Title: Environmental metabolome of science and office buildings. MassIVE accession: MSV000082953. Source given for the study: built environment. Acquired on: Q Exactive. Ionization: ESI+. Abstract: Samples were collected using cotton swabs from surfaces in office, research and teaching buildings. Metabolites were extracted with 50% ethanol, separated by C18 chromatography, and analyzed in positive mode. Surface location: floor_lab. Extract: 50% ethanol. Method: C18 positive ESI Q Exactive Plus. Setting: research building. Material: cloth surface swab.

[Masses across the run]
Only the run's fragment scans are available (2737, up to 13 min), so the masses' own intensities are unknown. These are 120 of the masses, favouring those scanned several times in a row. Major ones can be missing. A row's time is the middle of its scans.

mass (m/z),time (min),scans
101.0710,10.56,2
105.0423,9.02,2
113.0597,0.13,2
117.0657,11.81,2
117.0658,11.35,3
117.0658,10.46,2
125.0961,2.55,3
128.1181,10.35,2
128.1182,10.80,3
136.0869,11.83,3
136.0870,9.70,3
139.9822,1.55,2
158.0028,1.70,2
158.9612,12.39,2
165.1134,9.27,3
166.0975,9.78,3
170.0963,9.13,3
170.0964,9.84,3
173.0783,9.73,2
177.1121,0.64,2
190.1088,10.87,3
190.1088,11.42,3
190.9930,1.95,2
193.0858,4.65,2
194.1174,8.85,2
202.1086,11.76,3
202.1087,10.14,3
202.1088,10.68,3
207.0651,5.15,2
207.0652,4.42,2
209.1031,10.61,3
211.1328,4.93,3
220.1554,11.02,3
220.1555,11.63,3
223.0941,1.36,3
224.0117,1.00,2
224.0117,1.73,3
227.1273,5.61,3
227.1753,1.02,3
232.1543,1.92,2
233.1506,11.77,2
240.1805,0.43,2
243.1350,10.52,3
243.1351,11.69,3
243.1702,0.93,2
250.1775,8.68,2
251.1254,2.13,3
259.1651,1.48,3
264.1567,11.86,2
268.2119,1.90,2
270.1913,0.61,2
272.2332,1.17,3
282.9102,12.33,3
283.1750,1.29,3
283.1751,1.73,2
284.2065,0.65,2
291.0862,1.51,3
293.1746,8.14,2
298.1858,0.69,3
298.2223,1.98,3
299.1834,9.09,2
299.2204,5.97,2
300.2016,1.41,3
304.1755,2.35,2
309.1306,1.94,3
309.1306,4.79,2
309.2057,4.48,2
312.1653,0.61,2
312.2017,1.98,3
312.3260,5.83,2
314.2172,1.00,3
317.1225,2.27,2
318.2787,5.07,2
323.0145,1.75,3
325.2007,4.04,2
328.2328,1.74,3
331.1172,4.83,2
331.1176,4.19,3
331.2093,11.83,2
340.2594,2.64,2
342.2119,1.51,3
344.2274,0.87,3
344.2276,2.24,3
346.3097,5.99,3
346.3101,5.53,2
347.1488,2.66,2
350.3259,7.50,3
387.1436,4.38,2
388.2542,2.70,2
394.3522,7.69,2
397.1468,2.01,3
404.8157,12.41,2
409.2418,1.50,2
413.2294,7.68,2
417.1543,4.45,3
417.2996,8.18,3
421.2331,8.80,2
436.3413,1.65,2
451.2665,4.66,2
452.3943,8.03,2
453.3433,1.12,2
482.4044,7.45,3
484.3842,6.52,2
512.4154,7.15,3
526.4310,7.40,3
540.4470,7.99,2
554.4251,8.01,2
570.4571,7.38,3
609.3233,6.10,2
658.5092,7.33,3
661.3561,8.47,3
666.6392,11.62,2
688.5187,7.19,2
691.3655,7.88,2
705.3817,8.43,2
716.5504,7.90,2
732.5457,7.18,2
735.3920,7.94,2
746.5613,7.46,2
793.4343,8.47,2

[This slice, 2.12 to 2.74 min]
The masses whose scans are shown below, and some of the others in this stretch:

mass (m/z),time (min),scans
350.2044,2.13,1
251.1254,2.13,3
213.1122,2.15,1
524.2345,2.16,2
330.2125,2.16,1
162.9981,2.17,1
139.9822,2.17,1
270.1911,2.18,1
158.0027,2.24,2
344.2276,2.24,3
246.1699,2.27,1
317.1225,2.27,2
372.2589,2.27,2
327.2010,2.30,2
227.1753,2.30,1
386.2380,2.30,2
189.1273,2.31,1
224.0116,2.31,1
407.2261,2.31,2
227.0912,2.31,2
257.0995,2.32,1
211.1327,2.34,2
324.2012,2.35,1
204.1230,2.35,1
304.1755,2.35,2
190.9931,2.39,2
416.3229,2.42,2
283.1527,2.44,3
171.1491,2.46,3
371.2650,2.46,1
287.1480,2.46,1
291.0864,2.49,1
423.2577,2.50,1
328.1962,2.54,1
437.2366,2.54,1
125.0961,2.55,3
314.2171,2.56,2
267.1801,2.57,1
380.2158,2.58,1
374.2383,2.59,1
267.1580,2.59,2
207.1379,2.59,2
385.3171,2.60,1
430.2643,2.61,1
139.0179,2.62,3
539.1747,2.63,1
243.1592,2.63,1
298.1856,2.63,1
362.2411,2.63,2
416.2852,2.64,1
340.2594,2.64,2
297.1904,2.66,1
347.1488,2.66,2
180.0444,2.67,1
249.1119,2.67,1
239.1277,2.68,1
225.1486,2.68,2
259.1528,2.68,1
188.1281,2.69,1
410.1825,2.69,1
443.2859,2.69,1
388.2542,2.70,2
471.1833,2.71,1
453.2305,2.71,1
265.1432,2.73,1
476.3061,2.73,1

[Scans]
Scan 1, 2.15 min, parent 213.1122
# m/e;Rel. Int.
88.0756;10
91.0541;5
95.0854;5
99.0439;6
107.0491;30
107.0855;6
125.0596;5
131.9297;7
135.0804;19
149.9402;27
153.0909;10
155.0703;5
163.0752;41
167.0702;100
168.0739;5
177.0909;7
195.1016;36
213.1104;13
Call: Composition C11H17O4+; not identified further. (p = 1.00). Likely class: Phenols.
Annotated peaks:
91.0541 = C7H7+ loss of C4H10O4
95.0854 = C7H11+ loss of C4H6O4
99.0439 = C5H7O2+ loss of C6H10O2
107.0491 = C7H7O+ loss of C4H10O3
107.0855 = C8H11+ loss of C3H6O4
125.0596 = C7H9O2+ loss of C4H8O2
135.0804 = C9H11O+ loss of C2H6O3
153.0909 = C9H13O2+ loss of C2H4O2
155.0703 = C8H11O3+ loss of C3H6O
163.0752 = C10H11O2+
167.0702 = C9H11O3+ loss of C2H6O
177.0909 = C11H13O2+ loss of 2 H2O
195.1016 = C11H15O3+ loss of H2O
213.1104 = precursor

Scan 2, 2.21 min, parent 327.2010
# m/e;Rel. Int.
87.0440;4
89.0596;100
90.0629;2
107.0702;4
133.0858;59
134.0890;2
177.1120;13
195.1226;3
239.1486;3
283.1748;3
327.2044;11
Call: Composition C14H31O8+; not identified further. (p = 1.00). Likely class: Organooxygen compounds.
Annotated peaks:
87.0440 = C4H7O2+
89.0596 = C4H9O2+
133.0858 = C6H13O3+ loss of C8H18O5
177.1120 = C8H17O4+ loss of C6H14O4
327.2044 = precursor

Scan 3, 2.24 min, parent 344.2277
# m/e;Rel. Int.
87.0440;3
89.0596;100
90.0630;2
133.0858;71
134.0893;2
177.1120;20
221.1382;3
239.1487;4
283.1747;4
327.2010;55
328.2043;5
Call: Best structure, with high confidence: heptaethylene glycol, OCCOCCOCCOCCOCCOCCOCCO (C14H30O8, [M+NH4]+). (p = 0.96).
Candidates for C14H30O8 [M+NH4]+, with the chance of each:
heptaethylene glycol, OCCOCCOCCOCCOCCOCCOCCO 0.96
something else 0.04
Annotated peaks:
89.0596 = C4H9O2+ from *CCOCCO
133.0858 = C6H13O3+ from *CCOCCOCCO
177.1120 = C8H17O4+ from *CCOCCOCCOCCO
327.2010 = C14H31O8+ loss of NH3

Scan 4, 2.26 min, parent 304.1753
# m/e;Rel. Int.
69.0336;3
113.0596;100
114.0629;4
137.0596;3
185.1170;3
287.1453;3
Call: Composition C14H26NO6+; not identified further. (p = 1.00). Likely class: Carboxylic acids and derivatives.
Annotated peaks:
113.0596 = C6H9O2+ loss of C8H17NO4

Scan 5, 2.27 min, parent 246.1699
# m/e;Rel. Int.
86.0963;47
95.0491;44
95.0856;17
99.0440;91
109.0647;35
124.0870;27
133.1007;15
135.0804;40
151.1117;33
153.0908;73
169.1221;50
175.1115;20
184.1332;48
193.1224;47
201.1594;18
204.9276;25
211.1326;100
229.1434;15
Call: Composition C12H24NO4+; not identified further. (p = 1.00).
Annotated peaks:
95.0491 = C6H7O+
95.0856 = C7H11+ loss of C5H13NO4
99.0440 = C5H7O2+ loss of C7H17NO2
109.0647 = C7H9O+
133.1007 = C10H13+
135.0804 = C9H11O+
151.1117 = C10H15O+
153.0908 = C9H13O2+
169.1221 = C10H17O2+ loss of C2H7NO2
175.1115 = C12H15O+
184.1332 = C10H18NO2+ loss of C2H6O2
193.1224 = C12H17O2+ loss of 2 H2O + NH3
211.1326 = C12H19O3+ loss of H2O + NH3
229.1434 = C12H21O4+ loss of NH3

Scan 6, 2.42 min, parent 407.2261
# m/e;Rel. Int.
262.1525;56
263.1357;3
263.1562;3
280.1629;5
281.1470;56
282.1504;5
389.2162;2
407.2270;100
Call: Formula candidates: C18H32N4NaO5+, score 0.08.

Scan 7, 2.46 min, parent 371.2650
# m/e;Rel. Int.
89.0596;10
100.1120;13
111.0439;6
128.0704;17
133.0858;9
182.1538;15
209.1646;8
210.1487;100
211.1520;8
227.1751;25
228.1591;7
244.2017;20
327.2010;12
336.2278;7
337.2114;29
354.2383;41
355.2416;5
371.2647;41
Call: Composition C18H35N4O4+; not identified further. (p = 1.00).
Annotated peaks:
100.1120 = C6H14N+
111.0439 = C6H7O2+
128.0704 = C6H10NO2+
182.1538 = C11H20NO+ loss of C7H15N3O3
209.1646 = C12H21N2O+ loss of C6H14N2O3
210.1487 = C12H20NO2+ loss of C6H15N3O2
227.1751 = C12H23N2O2+ loss of C6H12N2O2
228.1591 = C12H22NO3+ loss of C6H13N3O
244.2017 = C12H26N3O2+ loss of C6H9NO2
336.2278 = C18H30N3O3+ loss of H2O + NH3
354.2383 = C18H32N3O4+ loss of NH3
371.2647 = precursor

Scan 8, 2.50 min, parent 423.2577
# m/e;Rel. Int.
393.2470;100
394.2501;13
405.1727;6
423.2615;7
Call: Formula candidates: C20H39O9+, score 0.27. Precursor loses CH2O to 393.2470.

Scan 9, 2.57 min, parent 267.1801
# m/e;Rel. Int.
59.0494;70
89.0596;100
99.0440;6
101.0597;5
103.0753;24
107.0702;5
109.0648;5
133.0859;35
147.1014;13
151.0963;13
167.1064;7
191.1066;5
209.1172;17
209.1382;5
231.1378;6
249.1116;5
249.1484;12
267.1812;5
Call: Ion C12H27O6+, likely [M+H]+ of C12H26O6; structure open. (p = 0.99). Likely class: Organooxygen compounds.
Annotated peaks:
59.0494 = C3H7O+
89.0596 = C4H9O2+ loss of C8H18O4
99.0440 = C5H7O2+
101.0597 = C5H9O2+
103.0753 = C5H11O2+ loss of C7H16O4
107.0702 = C4H11O3+ loss of C8H16O3
109.0648 = C7H9O+
133.0859 = C6H13O3+ loss of C6H14O3
147.1014 = C7H15O3+ loss of C5H12O3
151.0963 = C6H15O4+ loss of C6H12O2
167.1064 = C10H15O2+
209.1382 = C9H21O5+ loss of C3H6O
267.1812 = precursor

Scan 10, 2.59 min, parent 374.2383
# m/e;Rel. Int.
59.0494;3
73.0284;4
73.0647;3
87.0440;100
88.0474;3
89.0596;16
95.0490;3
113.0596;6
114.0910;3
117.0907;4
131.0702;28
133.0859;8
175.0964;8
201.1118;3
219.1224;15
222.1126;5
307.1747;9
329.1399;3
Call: Tentative composition C15H36NO9+. (p = 0.66).
Candidates for C15H32O9 [M+NH4]+, with the chance of each:
COC(O)COCCOCCOCCOCCOCCOCCO 0.41
something else 0.59
Annotated peaks:
87.0440 = C4H7O2+
89.0596 = C4H9O2+
113.0596 = C6H9O2+
131.0702 = C6H11O3+
133.0859 = C6H13O3+
175.0964 = C8H15O4+
307.1747 = C14H27O7+

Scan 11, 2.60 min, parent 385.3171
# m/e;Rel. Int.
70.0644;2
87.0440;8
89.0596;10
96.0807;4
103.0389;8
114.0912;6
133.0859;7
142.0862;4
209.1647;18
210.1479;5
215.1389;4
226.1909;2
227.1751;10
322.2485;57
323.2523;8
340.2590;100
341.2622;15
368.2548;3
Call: Formula candidates: C20H41N4O3+, score 0.36. Precursor loses C2H7N to 340.2590. Low-mass fragments fit 133.0859 C6H13O3+, 114.0912 C6H12NO+, 103.0389 C4H7O3+, 89.0596 C4H9O2+, 87.0440 C4H7O2+.

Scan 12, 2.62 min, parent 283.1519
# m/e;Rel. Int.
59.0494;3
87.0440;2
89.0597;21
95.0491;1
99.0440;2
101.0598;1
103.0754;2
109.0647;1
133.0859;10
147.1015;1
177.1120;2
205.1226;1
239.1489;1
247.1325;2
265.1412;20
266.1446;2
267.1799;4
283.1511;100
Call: Ion C13H24NaO5+, likely [M+Na]+ of C13H24O5; structure open. A better scan would help confirm this. (p = 0.72).
Annotated peaks:
59.0494 = C3H7O+
87.0440 = C4H7O2+ loss of C9H17NaO3
89.0597 = C4H9O2+ loss of C9H15NaO3
95.0491 = C6H7O+
99.0440 = C5H7O2+ loss of C8H17NaO3
101.0598 = C5H9O2+ loss of C8H15NaO3
103.0754 = C5H11O2+ loss of C8H13NaO3
109.0647 = C7H9O+
133.0859 = C6H13O3+ loss of C7H11NaO2
147.1015 = C7H15O3+ loss of C6H9NaO2
177.1120 = C8H17O4+ loss of C5H7NaO
205.1226 = C13H17O2+
265.1412 = C13H22NaO4+ loss of H2O
283.1511 = precursor

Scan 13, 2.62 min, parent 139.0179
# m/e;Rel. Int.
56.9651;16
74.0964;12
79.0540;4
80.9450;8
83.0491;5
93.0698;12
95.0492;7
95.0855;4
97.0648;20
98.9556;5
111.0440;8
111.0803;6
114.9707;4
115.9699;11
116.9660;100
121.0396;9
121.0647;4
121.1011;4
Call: Unknown.

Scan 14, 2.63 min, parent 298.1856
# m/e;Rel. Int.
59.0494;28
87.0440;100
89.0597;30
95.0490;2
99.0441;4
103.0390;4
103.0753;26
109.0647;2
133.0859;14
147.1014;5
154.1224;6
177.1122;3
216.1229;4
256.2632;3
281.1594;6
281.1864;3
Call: Ion C12H28NO7+, likely [M+NH4]+ of C12H24O7; structure open. (p = 0.84).
Candidates for C12H24O7 [M+NH4]+, with the chance of each:
COCCOCCOCCOCCOCC(=O)OC 0.12
COCCOCCOCCOCC(=O)OCCOC (in silico) 0.09
something else 0.79
Annotated peaks:
59.0494 = C3H7O+
87.0440 = C4H7O2+
89.0597 = C4H9O2+
103.0390 = C4H7O3+
103.0753 = C5H11O2+ loss of C7H17NO5
133.0859 = C6H13O3+ loss of C6H15NO4
147.1014 = C7H15O3+ loss of C5H13NO4
154.1224 = C9H16NO+
281.1594 = C12H25O7+ loss of NH3

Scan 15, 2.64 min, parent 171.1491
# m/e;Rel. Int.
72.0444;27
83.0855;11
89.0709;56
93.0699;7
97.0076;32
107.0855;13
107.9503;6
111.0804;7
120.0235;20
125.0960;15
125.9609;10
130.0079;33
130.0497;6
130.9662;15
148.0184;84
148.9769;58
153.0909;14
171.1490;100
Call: Tentative composition C9H19N2O+. A better scan would help confirm this. Much of the strong signal is not assigned to this ion.

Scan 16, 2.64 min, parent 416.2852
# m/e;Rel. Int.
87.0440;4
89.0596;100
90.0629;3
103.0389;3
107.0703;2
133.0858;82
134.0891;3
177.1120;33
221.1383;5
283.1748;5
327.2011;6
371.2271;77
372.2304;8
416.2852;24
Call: Ion C18H42NO9+, likely [M+NH4]+ of C18H38O9; structure open. (p = 0.84). Likely class: Organooxygen compounds.
Candidates for C18H38O9 [M+NH4]+, with the chance of each:
3,6,9,12,15,18,21,24-octaoxahexacosan-1-ol, CCOCCOCCOCCOCCOCCOCCOCCOCCO 0.41
something else 0.59
Annotated peaks:
87.0440 = C4H7O2+
89.0596 = C4H9O2+
133.0858 = C6H13O3+
177.1120 = C8H17O4+
221.1383 = C10H21O5+
283.1748 = C12H27O7+ loss of C6H15NO2
327.2011 = C14H31O8+ loss of C4H11NO
371.2271 = C16H35O9+ loss of C2H7N
416.2852 = precursor

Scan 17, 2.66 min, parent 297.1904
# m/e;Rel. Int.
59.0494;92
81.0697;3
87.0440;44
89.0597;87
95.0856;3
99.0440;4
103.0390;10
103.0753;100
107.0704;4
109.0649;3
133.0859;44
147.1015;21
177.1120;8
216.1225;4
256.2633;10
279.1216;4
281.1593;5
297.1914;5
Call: [M+H]+ of C13H28O7; best candidate, uncertain: hexaethylene glycol monomethyl ether, COCCOCCOCCOCCOCCOCCO. (p = 0.70). Likely class: Organooxygen compounds.
Candidates for C13H28O7 [M+H]+, with the chance of each:
hexaethylene glycol monomethyl ether, COCCOCCOCCOCCOCCOCCO 0.70
something else 0.30
Annotated peaks:
59.0494 = C3H7O+
87.0440 = C4H7O2+
89.0597 = C4H9O2+
99.0440 = C5H7O2+
103.0390 = C4H7O3+
103.0753 = C5H11O2+ loss of C8H18O5
133.0859 = C6H13O3+ loss of C7H16O4
147.1015 = C7H15O3+ loss of C6H14O4
177.1120 = C8H17O4+ loss of C5H12O3
281.1593 = C12H25O7+ loss of CH4
297.1914 = precursor

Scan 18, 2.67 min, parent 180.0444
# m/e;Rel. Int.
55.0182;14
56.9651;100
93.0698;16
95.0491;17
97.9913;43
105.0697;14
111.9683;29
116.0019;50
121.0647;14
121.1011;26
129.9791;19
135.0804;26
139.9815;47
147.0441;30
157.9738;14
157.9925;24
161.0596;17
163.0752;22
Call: Low-mass fragments fit 105.0697 C8H9+, 55.0182 C3H3O+.

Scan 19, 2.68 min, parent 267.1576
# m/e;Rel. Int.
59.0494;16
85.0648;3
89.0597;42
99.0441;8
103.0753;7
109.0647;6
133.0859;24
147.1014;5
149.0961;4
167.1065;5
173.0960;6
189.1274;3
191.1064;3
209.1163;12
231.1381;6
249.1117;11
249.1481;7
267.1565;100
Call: Precursor loses H2O to 249.1481. Low-mass fragments fit 149.0961 C10H13O+, 147.1014 C7H15O3+, 133.0859 C6H13O3+, 109.0647 C7H9O+, 103.0753 C5H11O2+, 99.0441 C5H7O2+, 89.0597 C4H9O2+, 85.0648 C5H9O+, 59.0494 C3H7O+. Possible markers: 133.0859 (polyethylene glycol unit), 89.0597 (polyethylene glycol unit).

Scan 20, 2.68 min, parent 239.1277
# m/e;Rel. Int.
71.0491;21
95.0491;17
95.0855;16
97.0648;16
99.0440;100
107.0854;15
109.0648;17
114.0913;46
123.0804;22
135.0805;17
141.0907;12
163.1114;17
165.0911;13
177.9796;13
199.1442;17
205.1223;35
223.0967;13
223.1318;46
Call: Ion C13H19O4+, likely [M+H]+ of C13H18O4; structure open. A better scan would help confirm this. (p = 0.90).
Annotated peaks:
71.0491 = C4H7O+ loss of C9H12O3
95.0491 = C6H7O+ loss of C7H12O3
95.0855 = C7H11+ loss of C6H8O4
97.0648 = C6H9O+ loss of C7H10O3
99.0440 = C5H7O2+ loss of C8H12O2
107.0854 = C8H11+ loss of C5H8O4
109.0648 = C7H9O+ loss of C6H10O3
123.0804 = C8H11O+ loss of C5H8O3
135.0805 = C9H11O+ loss of C4H8O3
141.0907 = C8H13O2+ loss of C5H6O2
163.1114 = C11H15O+ loss of C2H4O3
165.0911 = C10H13O2+ loss of C3H6O2
223.0967 = C12H15O4+ loss of CH4

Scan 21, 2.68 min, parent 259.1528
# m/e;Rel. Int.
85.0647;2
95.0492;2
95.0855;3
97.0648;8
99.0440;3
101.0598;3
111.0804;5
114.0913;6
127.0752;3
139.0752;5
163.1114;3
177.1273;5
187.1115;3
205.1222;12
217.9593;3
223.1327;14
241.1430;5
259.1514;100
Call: Precursor loses H2O to 241.1430, 2 H2O to 223.1327, 3 H2O to 205.1222. Low-mass fragments fit 127.0752 C7H11O2+, 114.0913 C6H12NO+, 111.0804 C7H11O+, 101.0598 C5H9O2+, 99.0440 C5H7O2+, 97.0648 C6H9O+, 95.0855 C7H11+, 95.0492 C6H7O+, 85.0647 C5H9O+.

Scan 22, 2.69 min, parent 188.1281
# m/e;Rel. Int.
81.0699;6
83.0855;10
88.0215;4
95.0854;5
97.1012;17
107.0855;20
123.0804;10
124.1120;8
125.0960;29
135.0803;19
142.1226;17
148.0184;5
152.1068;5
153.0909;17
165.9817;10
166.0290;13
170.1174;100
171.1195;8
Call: [M+H]+ of C9H17NO3; best candidate, uncertain: 9-amino-9-oxononanoic acid, NC(=O)CCCCCCCC(=O)O. (p = 0.50). Likely class: Fatty Acyls.
Candidates for C9H17NO3 [M+H]+, with the chance of each:
9-amino-9-oxononanoic acid, NC(=O)CCCCCCCC(=O)O 0.50
8-amino-7-oxononanoic acid, CC(N)C(=O)CCCCCC(=O)O 0.07
8-amino-2-methyl-8-oxooctanoic acid, CC(CCCCCC(N)=O)C(=O)O 0.05
something else 0.38
Annotated peaks:
81.0699 = C6H9+ loss of C3H9NO3
83.0855 = C6H11+ loss of C3H7NO3
95.0854 = C7H11+ loss of C2H7NO3
97.1012 = C7H13+ loss of C2H5NO3
107.0855 = C8H11+
123.0804 = C8H11O+
124.1120 = C8H14N+ loss of CH2O2 + H2O
125.0960 = C8H13O+ loss of CH5NO2
135.0803 = C9H11O+ loss of 2 H2O + NH3
142.1226 = C8H16NO+ loss of CH2O2
152.1068 = C9H14NO+ loss of 2 H2O
153.0909 = C9H13O2+ loss of H2O + NH3
170.1174 = C9H16NO2+ loss of H2O

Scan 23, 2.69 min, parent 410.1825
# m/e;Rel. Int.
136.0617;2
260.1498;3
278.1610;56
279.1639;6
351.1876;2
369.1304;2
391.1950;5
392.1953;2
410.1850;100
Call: No annotation.

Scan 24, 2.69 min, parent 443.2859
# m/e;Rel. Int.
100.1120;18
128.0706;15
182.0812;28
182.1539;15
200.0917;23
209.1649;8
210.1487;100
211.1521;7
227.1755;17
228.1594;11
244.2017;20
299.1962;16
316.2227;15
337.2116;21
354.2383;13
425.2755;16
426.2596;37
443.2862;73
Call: Ion C21H39N4O6+, likely [M+H]+ of C21H38N4O6; structure open. (p = 0.87). Likely class: Carboxylic acids and derivatives.
Annotated peaks:
100.1120 = C6H14N+
128.0706 = C6H10NO2+
182.0812 = C9H12NO3+
182.1539 = C11H20NO+
200.0917 = C9H14NO4+
209.1649 = C12H21N2O+
210.1487 = C12H20NO2+
227.1755 = C12H23N2O2+
228.1594 = C12H22NO3+
244.2017 = C12H26N3O2+ loss of C9H13NO4
299.1962 = C15H27N2O4+ loss of C6H12N2O2
316.2227 = C15H30N3O4+ loss of C6H9NO2
337.2116 = C18H29N2O4+ loss of C3H10N2O2
354.2383 = C18H32N3O4+ loss of C3H7NO2
425.2755 = C21H37N4O5+ loss of H2O
426.2596 = C21H36N3O6+ loss of NH3
443.2862 = precursor

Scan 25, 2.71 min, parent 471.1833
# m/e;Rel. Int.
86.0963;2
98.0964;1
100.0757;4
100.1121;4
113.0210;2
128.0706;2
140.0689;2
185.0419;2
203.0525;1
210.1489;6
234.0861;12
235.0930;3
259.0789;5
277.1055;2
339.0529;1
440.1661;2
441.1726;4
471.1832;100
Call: Precursor loses CH2O to 441.1726. Low-mass fragments fit 128.0706 C6H10NO2+, 100.1121 C6H14N+, 100.0757 C5H10NO+, 98.0964 C6H12N+, 86.0963 C5H12N+.

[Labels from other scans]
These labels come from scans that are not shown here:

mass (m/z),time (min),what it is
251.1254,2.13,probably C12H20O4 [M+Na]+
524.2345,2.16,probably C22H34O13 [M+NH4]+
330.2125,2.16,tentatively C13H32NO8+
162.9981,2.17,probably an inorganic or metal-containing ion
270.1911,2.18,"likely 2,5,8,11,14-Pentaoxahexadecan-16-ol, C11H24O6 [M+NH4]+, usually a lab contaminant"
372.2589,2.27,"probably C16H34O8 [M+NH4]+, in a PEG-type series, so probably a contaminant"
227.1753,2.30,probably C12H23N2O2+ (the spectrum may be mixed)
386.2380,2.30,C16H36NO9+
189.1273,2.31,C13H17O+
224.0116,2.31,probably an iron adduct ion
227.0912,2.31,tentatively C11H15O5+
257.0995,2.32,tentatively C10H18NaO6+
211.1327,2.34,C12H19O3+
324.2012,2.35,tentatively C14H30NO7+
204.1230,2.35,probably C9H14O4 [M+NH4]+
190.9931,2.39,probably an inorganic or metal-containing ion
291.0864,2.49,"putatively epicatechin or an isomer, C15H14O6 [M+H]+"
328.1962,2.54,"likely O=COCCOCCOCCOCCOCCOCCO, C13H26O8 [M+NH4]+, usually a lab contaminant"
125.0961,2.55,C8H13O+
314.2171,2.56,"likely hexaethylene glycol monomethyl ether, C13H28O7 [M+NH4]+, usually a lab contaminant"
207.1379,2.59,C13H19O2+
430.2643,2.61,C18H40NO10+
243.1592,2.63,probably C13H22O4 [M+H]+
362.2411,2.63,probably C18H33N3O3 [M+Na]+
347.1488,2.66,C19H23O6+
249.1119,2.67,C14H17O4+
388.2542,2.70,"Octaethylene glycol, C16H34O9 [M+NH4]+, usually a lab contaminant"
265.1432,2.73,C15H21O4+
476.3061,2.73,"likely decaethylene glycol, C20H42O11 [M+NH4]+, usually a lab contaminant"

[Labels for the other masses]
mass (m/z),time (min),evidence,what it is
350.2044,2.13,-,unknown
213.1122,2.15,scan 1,C11H17O4+
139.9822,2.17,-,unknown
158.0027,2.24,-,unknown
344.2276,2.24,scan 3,"heptaethylene glycol, C14H30O8 [M+NH4]+, usually a lab contaminant"
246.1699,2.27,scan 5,C12H24NO4+
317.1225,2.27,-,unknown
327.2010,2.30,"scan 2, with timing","probably [M+H]+ of the molecule that gives 344.2276 (heptaethylene glycol), usually a lab contaminant"
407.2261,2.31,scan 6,unknown
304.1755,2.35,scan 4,C14H26NO6+
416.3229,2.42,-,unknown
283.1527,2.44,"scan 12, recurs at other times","probably C13H24O5 [M+Na]+ (perhaps background, or a peak's tail)"
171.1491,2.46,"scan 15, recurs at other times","tentatively C9H19N2O+ (the spectrum may be mixed) (perhaps background, or a peak's tail)"
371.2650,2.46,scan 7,C18H35N4O4+
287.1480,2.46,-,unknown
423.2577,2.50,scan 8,unknown
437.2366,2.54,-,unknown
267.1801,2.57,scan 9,probably C12H26O6 [M+H]+
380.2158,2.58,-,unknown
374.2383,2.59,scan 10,tentatively C15H36NO9+
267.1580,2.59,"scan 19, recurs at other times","unknown (perhaps background, or a peak's tail)"
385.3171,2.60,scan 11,unknown
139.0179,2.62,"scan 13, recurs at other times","unknown (perhaps background, or a peak's tail)"
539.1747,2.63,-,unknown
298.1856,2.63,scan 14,probably C12H24O7 [M+NH4]+
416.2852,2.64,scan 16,"probably C18H38O9 [M+NH4]+, in a PEG-type series, so probably a contaminant"
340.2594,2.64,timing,probably [M+H]+ of the molecule that gives 362.2411 (C18H33N3O3)
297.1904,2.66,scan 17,"tentatively hexaethylene glycol monomethyl ether, C13H28O7 [M+H]+, usually a lab contaminant"
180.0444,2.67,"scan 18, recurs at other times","unknown (perhaps background, or a peak's tail)"
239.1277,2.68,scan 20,probably C13H18O4 [M+H]+
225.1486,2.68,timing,probably [M+H-H2O]+ of the molecule that gives 243.1592 (C13H22O4)
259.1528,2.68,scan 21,unknown
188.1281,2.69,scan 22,"tentatively 9-amino-9-oxononanoic acid, C9H17NO3 [M+H]+"
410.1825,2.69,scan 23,unknown
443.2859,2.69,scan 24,probably C21H38N4O6 [M+H]+
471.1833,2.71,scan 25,unknown
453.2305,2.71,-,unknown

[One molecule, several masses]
- At 2.24 min, 2 masses probably come from one molecule, heptaethylene glycol (C14H30O8), usually a lab contaminant: 344.2276 [M+NH4]+ and 327.2010 [M+H]+.
- At 2.63 min, 2 masses probably come from one molecule, C13H22O4: 243.1592 [M+H]+ and 225.1486 [M+H-H2O]+.
- At 2.63 min, 2 masses probably come from one molecule, C18H33N3O3: 362.2411 [M+Na]+ and 340.2594 [M+H]+.